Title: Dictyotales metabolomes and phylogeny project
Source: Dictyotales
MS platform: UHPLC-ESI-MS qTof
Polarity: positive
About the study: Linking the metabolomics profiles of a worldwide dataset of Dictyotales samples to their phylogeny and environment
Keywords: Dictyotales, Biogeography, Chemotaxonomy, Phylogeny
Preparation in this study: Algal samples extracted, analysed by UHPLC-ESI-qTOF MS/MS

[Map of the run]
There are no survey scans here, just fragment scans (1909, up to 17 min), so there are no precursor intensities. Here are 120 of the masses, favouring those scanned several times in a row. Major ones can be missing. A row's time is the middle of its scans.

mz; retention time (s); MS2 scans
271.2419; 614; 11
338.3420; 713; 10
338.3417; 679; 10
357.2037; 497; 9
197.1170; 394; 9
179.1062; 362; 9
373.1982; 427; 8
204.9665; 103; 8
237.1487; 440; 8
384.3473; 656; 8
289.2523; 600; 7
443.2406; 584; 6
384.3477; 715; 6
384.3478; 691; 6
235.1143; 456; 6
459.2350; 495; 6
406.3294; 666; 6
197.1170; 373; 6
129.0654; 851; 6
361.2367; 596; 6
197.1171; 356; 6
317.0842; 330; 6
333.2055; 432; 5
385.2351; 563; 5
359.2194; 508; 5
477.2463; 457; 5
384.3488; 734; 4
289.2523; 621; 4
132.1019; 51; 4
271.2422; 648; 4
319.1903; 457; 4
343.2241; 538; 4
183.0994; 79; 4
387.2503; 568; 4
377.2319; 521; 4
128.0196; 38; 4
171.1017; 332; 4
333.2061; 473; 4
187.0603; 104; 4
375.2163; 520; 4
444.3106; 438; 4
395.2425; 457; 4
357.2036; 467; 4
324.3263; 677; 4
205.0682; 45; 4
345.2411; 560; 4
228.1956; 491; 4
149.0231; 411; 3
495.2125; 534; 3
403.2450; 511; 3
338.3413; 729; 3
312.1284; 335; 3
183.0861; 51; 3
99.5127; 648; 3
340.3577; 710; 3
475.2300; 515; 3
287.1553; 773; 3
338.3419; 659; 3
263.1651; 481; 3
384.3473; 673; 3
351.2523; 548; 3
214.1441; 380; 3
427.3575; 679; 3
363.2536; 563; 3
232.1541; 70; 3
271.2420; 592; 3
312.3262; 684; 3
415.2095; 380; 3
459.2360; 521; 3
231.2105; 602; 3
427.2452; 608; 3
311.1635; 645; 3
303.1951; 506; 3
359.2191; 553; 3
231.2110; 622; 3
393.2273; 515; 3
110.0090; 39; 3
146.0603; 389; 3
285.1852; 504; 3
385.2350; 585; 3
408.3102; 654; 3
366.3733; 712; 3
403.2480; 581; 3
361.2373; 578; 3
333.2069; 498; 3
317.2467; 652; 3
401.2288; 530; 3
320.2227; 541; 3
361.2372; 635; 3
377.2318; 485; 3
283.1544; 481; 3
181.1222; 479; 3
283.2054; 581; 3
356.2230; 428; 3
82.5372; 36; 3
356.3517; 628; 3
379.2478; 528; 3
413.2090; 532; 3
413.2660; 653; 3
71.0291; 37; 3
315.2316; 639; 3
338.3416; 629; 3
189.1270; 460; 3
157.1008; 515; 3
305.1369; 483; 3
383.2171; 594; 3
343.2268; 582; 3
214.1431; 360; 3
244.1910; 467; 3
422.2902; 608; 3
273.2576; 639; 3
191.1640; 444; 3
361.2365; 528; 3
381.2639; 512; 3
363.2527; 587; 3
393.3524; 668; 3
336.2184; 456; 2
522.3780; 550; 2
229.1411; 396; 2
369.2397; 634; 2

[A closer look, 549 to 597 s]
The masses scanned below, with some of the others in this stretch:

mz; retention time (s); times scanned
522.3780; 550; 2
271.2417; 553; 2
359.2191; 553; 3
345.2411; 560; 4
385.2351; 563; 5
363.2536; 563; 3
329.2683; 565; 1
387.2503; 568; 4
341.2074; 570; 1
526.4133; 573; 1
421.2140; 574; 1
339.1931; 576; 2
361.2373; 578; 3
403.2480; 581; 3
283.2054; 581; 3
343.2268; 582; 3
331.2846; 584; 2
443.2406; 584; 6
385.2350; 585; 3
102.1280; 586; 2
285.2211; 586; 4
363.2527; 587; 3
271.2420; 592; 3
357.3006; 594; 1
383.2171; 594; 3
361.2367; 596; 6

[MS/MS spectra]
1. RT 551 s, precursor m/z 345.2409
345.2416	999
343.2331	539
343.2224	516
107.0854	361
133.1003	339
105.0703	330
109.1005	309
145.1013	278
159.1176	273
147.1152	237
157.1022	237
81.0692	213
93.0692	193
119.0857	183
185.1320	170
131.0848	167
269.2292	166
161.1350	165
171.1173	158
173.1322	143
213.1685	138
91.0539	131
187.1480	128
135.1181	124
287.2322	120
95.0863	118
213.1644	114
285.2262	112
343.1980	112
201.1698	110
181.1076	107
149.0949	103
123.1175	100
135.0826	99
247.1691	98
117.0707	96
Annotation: The ion is C22H33O3+. Estimated probability 0.99.
Peak formulas, by exact mass:
  345.2416: C22H33O3+ (precursor)
  247.1691: C16H23O2+ (C6H10O lost)
  213.1644: C16H21+ (C6H12O3 lost)
  187.1480: C14H19+ (C8H14O3 lost)
  185.1320: C14H17+ (C8H16O3 lost)
  173.1322: C13H17+ (C9H16O3 lost)
  171.1173: C13H15+ (C9H18O3 lost)
  159.1176: C12H15+ (C10H18O3 lost)
  145.1013: C11H13+
  133.1003: C10H13+
  131.0848: C10H11+
  123.1175: C9H15+
  119.0857: C9H11+
  117.0707: C9H9+
  109.1005: C8H13+
  107.0854: C8H11+
  105.0703: C8H9+
  95.0863: C7H11+
  93.0692: C7H9+
  91.0539: C7H7+
  81.0692: C6H9+

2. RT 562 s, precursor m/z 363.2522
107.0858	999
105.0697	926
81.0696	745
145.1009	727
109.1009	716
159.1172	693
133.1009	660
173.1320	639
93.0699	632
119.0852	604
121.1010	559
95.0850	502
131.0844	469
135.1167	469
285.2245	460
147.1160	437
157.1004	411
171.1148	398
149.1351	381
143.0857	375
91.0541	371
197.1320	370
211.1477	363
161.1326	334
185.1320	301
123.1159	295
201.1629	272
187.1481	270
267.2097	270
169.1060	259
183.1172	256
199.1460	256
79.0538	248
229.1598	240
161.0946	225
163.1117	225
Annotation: The ion is C22H35O4+. Estimated probability 1.00.
Peak formulas, by exact mass:
  267.2097: C20H27+
  229.1598: C16H21O+ (C6H14O3 lost)
  201.1629: C15H21+ (C7H14O4 lost)
  197.1320: C15H17+
  187.1481: C14H19+ (C8H16O4 lost)
  185.1320: C14H17+ (C8H18O4 lost)
  183.1172: C14H15+
  173.1320: C13H17+ (C9H18O4 lost)
  163.1117: C11H15O+
  161.1326: C12H17+
  159.1172: C12H15+
  157.1004: C12H13+
  147.1160: C11H15+
  145.1009: C11H13+
  143.0857: C11H11+
  135.1167: C10H15+
  133.1009: C10H13+
  123.1159: C9H15+
  121.1010: C9H13+
  119.0852: C9H11+
  109.1009: C8H13+
  107.0858: C8H11+
  105.0697: C8H9+
  95.0850: C7H11+
  93.0699: C7H9+
  91.0541: C7H7+
  81.0696: C6H9+
  79.0538: C6H7+

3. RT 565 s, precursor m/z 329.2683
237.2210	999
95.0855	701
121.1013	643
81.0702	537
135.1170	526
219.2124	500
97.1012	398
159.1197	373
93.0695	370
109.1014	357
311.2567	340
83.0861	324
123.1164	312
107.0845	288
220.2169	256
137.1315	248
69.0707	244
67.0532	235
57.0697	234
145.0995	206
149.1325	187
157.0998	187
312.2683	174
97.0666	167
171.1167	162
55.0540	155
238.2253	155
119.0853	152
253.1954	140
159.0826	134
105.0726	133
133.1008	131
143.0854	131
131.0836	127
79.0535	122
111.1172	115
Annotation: Ion C19H37O4+, likely [M+H]+ of C19H36O4; structure open. Estimated probability 0.94. Likely class: Glycerolipids.
Peak formulas, by exact mass:
  311.2567: C19H35O3+ (H2O lost)
  237.2210: C16H29O+ (C3H8O3 lost)
  171.1167: C13H15+
  149.1325: C11H17+
  143.0854: C11H11+
  137.1315: C10H17+ (C9H20O4 lost)
  135.1170: C10H15+
  133.1008: C10H13+
  123.1164: C9H15+
  121.1013: C9H13+
  119.0853: C9H11+
  111.1172: C8H15+
  109.1014: C8H13+
  107.0845: C8H11+
  97.1012: C7H13+
  95.0855: C7H11+
  93.0695: C7H9+
  83.0861: C6H11+
  81.0702: C6H9+
  79.0535: C6H7+
  69.0707: C5H9+
  57.0697: C4H9+
  55.0540: C4H7+

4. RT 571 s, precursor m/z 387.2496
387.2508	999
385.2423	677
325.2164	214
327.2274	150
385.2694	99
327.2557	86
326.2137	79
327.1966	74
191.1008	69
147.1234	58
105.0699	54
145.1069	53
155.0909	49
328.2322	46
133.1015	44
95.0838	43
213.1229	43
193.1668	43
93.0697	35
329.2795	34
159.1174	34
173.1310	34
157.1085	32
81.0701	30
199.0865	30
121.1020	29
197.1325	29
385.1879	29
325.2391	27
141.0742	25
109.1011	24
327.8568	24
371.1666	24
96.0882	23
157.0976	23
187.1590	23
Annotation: Tentative composition C22H36NaO4+.

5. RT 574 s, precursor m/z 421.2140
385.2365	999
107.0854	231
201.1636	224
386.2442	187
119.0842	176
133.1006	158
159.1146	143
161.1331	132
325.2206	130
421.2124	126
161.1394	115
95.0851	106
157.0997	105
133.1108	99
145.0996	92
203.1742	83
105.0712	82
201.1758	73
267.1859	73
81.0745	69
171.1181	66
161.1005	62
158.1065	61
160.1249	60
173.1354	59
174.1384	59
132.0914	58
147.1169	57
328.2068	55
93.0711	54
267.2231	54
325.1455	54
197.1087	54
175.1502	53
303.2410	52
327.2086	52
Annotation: Neutral losses: HCl to 385.2365. Fragments with one fitting formula: 161.1394 C6H17N4O+, 161.1331 C12H17+, 147.1169 C11H15+, 133.1006 C10H13+, 107.0854 C8H11+, 95.0851 C7H11+.

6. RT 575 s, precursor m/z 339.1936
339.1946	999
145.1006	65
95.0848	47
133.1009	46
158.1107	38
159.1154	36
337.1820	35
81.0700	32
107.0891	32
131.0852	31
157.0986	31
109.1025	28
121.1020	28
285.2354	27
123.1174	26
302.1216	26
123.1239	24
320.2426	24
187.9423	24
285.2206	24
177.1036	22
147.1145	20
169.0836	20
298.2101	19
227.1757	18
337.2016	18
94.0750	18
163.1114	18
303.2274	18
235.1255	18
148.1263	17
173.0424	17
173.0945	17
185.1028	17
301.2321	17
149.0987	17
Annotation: The ion is C20H28NaO3+. This ion alone may not settle the call.

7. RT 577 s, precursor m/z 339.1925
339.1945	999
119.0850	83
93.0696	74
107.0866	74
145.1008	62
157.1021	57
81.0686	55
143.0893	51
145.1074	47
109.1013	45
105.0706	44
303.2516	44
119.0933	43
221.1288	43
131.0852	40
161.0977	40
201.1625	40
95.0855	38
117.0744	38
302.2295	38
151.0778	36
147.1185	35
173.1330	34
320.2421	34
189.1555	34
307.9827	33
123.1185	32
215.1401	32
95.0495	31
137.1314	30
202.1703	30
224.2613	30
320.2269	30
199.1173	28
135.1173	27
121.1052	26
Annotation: Tentative composition C20H28NaO3+.

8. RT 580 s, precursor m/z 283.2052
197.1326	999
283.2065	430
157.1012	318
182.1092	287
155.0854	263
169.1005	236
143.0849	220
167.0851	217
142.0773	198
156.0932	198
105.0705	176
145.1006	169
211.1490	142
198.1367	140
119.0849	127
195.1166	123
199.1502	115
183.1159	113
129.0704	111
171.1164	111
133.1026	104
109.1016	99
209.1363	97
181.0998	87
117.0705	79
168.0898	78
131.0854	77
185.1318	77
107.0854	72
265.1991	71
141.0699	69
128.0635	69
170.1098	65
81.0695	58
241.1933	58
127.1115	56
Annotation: The ion is C20H27O+. Estimated probability 0.99. Likely class: Prenol lipids.
Peak formulas, by exact mass:
  283.2065: C20H27O+ (precursor)
  211.1490: C16H19+ (C4H8O lost)
  197.1326: C15H17+ (C5H10O lost)
  195.1166: C15H15+ (C5H12O lost)
  185.1318: C14H17+ (C6H10O lost)
  183.1159: C14H15+ (C6H12O lost)
  182.1092: C14H14+•
  171.1164: C13H15+ (C7H12O lost)
  169.1005: C13H13+ (C7H14O lost)
  167.0851: C13H11+ (C7H16O lost)
  157.1012: C12H13+ (C8H14O lost)
  156.0932: C12H12+•
  155.0854: C12H11+ (C8H16O lost)
  145.1006: C11H13+ (C9H14O lost)
  143.0849: C11H11+ (C9H16O lost)
  142.0773: C11H10+•
  141.0699: C11H9+ (C9H18O lost)
  131.0854: C10H11+ (C10H16O lost)
  129.0704: C10H9+ (C10H18O lost)
  127.1115: C8H15O+ (C12H12 lost)
  119.0849: C9H11+ (C11H16O lost)
  117.0705: C9H9+ (C11H18O lost)
  109.1016: C8H13+ (C12H14O lost)
  107.0854: C8H11+ (C12H16O lost)
  105.0705: C8H9+ (C12H18O lost)
  81.0695: C6H9+

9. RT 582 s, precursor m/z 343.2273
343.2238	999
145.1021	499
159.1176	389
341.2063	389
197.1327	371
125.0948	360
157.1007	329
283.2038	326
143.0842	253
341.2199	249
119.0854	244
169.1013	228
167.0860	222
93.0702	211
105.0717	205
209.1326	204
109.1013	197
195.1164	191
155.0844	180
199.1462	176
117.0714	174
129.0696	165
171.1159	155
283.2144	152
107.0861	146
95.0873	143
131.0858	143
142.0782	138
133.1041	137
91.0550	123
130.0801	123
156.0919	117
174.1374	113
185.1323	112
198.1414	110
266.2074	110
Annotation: Fragments with one fitting formula: 169.1013 C13H13+, 159.1176 C12H15+, 157.1007 C12H13+, 131.0858 C10H11+, 129.0696 C10H9+, 119.0854 C9H11+, 109.1013 C8H13+, 107.0861 C8H11+, 93.0702 C7H9+, 91.0550 C7H7+.

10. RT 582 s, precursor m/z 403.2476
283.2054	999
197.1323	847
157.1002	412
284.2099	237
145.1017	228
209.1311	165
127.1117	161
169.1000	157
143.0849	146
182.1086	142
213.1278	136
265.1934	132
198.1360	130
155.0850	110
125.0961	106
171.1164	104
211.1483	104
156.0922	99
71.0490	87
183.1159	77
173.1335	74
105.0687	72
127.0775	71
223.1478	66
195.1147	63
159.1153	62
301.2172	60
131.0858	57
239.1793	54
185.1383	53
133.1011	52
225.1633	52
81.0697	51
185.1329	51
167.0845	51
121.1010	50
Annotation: The ion is C24H35O5+. Estimated probability 0.99.
Peak formulas, by exact mass:
  301.2172: C20H29O2+ (C4H6O3 lost)
  283.2054: C20H27O+ (C4H8O4 lost)
  239.1793: C18H23+ (C6H12O5 lost)
  225.1633: C17H21+ (C7H14O5 lost)
  223.1478: C17H19+ (C7H16O5 lost)
  213.1278: C15H17O+ (C9H18O4 lost)
  211.1483: C16H19+ (C8H16O5 lost)
  197.1323: C15H17+
  185.1329: C14H17+
  183.1159: C14H15+
  182.1086: C14H14+•
  171.1164: C13H15+
  157.1002: C12H13+
  155.0850: C12H11+
  145.1017: C11H13+
  143.0849: C11H11+
  133.1011: C10H13+
  131.0858: C10H11+
  127.1117: C8H15O+
  125.0961: C8H13O+
  121.1010: C9H13+
  81.0697: C6H9+
  71.0490: C4H7O+

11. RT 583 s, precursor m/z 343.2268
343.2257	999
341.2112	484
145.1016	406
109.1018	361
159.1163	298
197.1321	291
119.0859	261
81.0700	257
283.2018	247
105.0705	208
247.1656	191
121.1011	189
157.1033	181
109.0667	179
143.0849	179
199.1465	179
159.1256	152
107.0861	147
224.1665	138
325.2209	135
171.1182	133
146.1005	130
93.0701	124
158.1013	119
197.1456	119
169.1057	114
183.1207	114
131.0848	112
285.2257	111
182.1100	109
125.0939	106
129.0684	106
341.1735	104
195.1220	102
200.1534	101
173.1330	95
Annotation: The ion is C22H31O3+.

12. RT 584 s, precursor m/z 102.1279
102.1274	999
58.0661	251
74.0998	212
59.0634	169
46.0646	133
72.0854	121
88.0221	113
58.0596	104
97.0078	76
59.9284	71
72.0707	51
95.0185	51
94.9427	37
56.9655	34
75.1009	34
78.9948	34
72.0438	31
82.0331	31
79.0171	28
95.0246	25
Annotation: The ion is C6H16N+. This scan alone may not settle the call.

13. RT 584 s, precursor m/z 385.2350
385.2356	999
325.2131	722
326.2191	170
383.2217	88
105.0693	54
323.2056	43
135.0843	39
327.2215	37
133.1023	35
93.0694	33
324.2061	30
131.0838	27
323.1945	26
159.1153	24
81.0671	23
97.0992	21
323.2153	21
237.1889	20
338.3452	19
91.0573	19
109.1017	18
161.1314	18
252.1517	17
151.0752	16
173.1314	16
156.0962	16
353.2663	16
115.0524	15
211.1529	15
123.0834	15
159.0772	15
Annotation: Ion C22H34NaO4+, likely [M+Na]+ of C22H34O4; structure open. Estimated probability 0.81. Likely class: Prenol lipids.
Peak formulas, by exact mass:
  385.2356: C22H34NaO4+ (precursor)
  325.2131: C20H30NaO2+ (C2H4O2 lost)
  105.0693: C8H9+
  93.0694: C7H9+

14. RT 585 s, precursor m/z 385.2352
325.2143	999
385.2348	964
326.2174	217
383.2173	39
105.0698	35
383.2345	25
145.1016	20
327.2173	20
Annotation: Tentative composition C22H34NaO4+. Estimated probability 0.61.
Peak formulas, by exact mass:
  385.2348: C22H34NaO4+ (precursor)
  325.2143: C20H30NaO2+ (C2H4O2 lost)

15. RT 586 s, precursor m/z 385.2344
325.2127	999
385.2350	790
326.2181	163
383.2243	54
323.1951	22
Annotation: Tentative composition C22H34NaO4+. Estimated probability 0.61.
Peak formulas, by exact mass:
  385.2350: C22H34NaO4+ (precursor)
  325.2127: C20H30NaO2+ (C2H4O2 lost)

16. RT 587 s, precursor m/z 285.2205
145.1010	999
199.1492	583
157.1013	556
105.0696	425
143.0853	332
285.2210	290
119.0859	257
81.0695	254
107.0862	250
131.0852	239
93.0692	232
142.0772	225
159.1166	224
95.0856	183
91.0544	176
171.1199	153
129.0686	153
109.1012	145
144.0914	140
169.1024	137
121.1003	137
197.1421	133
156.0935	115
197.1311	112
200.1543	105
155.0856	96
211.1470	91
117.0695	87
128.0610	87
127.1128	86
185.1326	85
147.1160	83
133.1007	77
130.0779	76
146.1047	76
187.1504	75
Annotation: The ion is C20H29O+. Estimated probability 1.00.
Peak formulas, by exact mass:
  285.2210: C20H29O+ (precursor)
  211.1470: C16H19+ (C4H10O lost)
  199.1492: C15H19+ (C5H10O lost)
  185.1326: C14H17+ (C6H12O lost)
  159.1166: C12H15+ (C8H14O lost)
  157.1013: C12H13+ (C8H16O lost)
  156.0935: C12H12+•
  155.0856: C12H11+ (C8H18O lost)
  147.1160: C11H15+ (C9H14O lost)
  145.1010: C11H13+ (C9H16O lost)
  143.0853: C11H11+ (C9H18O lost)
  142.0772: C11H10+•
  133.1007: C10H13+ (C10H16O lost)
  131.0852: C10H11+ (C10H18O lost)
  121.1003: C9H13+ (C11H16O lost)
  119.0859: C9H11+ (C11H18O lost)
  117.0695: C9H9+ (C11H20O lost)
  109.1012: C8H13+ (C12H16O lost)
  107.0862: C8H11+ (C12H18O lost)
  105.0696: C8H9+ (C12H20O lost)
  95.0856: C7H11+ (C13H18O lost)
  93.0692: C7H9+ (C13H20O lost)
  91.0544: C7H7+ (C13H22O lost)
  81.0695: C6H9+

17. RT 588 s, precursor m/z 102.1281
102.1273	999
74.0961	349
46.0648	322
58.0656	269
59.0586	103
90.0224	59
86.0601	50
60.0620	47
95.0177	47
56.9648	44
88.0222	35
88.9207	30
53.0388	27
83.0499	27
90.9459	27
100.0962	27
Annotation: [M+H]+ of C6H15N; best candidate, uncertain: Triethylamine, CCN(CC)CC. Estimated probability 0.62. Likely class: Organonitrogen compounds.
Peak formulas, by exact mass:
  102.1273: C6H16N+ (precursor)
  74.0961: C4H12N+ (C2H4 lost)
  58.0656: C3H8N+ (C3H8 lost)
  46.0648: C2H8N+ (C4H8 lost)
Chance of each structure for C6H15N [M+H]+:
  Triethylamine, CCN(CC)CC: 0.62
  not listed: 0.38

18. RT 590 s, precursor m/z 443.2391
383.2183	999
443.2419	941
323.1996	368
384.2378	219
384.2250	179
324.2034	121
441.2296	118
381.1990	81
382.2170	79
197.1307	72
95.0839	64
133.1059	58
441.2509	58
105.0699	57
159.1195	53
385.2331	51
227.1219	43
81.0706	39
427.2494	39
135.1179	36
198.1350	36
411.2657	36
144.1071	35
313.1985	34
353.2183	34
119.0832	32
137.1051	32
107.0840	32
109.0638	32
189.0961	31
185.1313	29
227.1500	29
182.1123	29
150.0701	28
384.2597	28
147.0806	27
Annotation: The ion is C24H36NaO6+. Estimated probability 0.97.
Peak formulas, by exact mass:
  443.2419: C24H36NaO6+ (precursor)
  385.2331: C22H34NaO4+ (C2H2O2 lost)
  384.2250: C22H33NaO4+•
  383.2183: C22H32NaO4+ (C2H4O2 lost)
  105.0699: C8H9+

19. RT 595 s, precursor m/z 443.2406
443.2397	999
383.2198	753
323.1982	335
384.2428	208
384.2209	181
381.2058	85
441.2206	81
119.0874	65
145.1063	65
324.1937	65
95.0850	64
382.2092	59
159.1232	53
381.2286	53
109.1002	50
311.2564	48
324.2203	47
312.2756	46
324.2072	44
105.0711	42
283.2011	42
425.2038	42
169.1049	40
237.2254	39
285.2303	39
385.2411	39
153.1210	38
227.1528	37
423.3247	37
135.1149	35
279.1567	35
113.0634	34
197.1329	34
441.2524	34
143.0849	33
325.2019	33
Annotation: Tentative composition C24H36NaO6+. Estimated probability 0.83.
Peak formulas, by exact mass:
  443.2397: C24H36NaO6+ (precursor)
  383.2198: C22H32NaO4+ (C2H4O2 lost)
  381.2286: C21H33O6+ (C3H3Na lost)
  325.2019: C18H29O5+ (C6H7NaO lost)
  323.1982: C20H28NaO2+ (C4H8O4 lost)
  279.1567: C14H24NaO4+ (C10H12O2 lost)
  197.1329: C15H17+
  143.0849: C11H11+
  109.1002: C8H13+
  95.0850: C7H11+

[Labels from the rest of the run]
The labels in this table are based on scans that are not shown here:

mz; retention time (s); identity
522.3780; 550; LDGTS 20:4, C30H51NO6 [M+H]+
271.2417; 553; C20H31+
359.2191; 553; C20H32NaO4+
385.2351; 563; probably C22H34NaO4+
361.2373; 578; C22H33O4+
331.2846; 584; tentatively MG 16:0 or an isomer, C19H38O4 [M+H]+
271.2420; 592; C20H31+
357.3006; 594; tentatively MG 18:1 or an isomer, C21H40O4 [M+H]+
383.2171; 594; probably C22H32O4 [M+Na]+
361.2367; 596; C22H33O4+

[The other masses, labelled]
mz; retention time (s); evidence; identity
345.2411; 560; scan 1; C22H33O3+
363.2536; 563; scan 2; C22H35O4+
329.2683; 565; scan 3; probably C19H36O4 [M+H]+
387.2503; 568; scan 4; tentatively C22H36NaO4+
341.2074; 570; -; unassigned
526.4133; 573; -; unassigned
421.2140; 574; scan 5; unassigned
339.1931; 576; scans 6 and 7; probably C20H28NaO3+
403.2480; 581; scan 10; C24H35O5+
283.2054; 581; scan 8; C20H27O+
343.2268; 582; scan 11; probably C22H31O3+
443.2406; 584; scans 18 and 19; C24H36NaO6+
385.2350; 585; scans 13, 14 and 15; probably C22H34O4 [M+Na]+
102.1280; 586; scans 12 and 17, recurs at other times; tentatively Triethylamine, C6H15N [M+H]+, usually a lab contaminant (perhaps background, or a peak's tail)
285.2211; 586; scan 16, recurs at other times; C20H29O+ (perhaps background, or a peak's tail)
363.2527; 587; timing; probably [M+H]+ of the molecule that gives 385.2350 (C22H34O4)

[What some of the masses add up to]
- At 585 s, 2 masses probably come from one molecule, C22H34O4: 385.2350 [M+Na]+ and 363.2527 [M+H]+.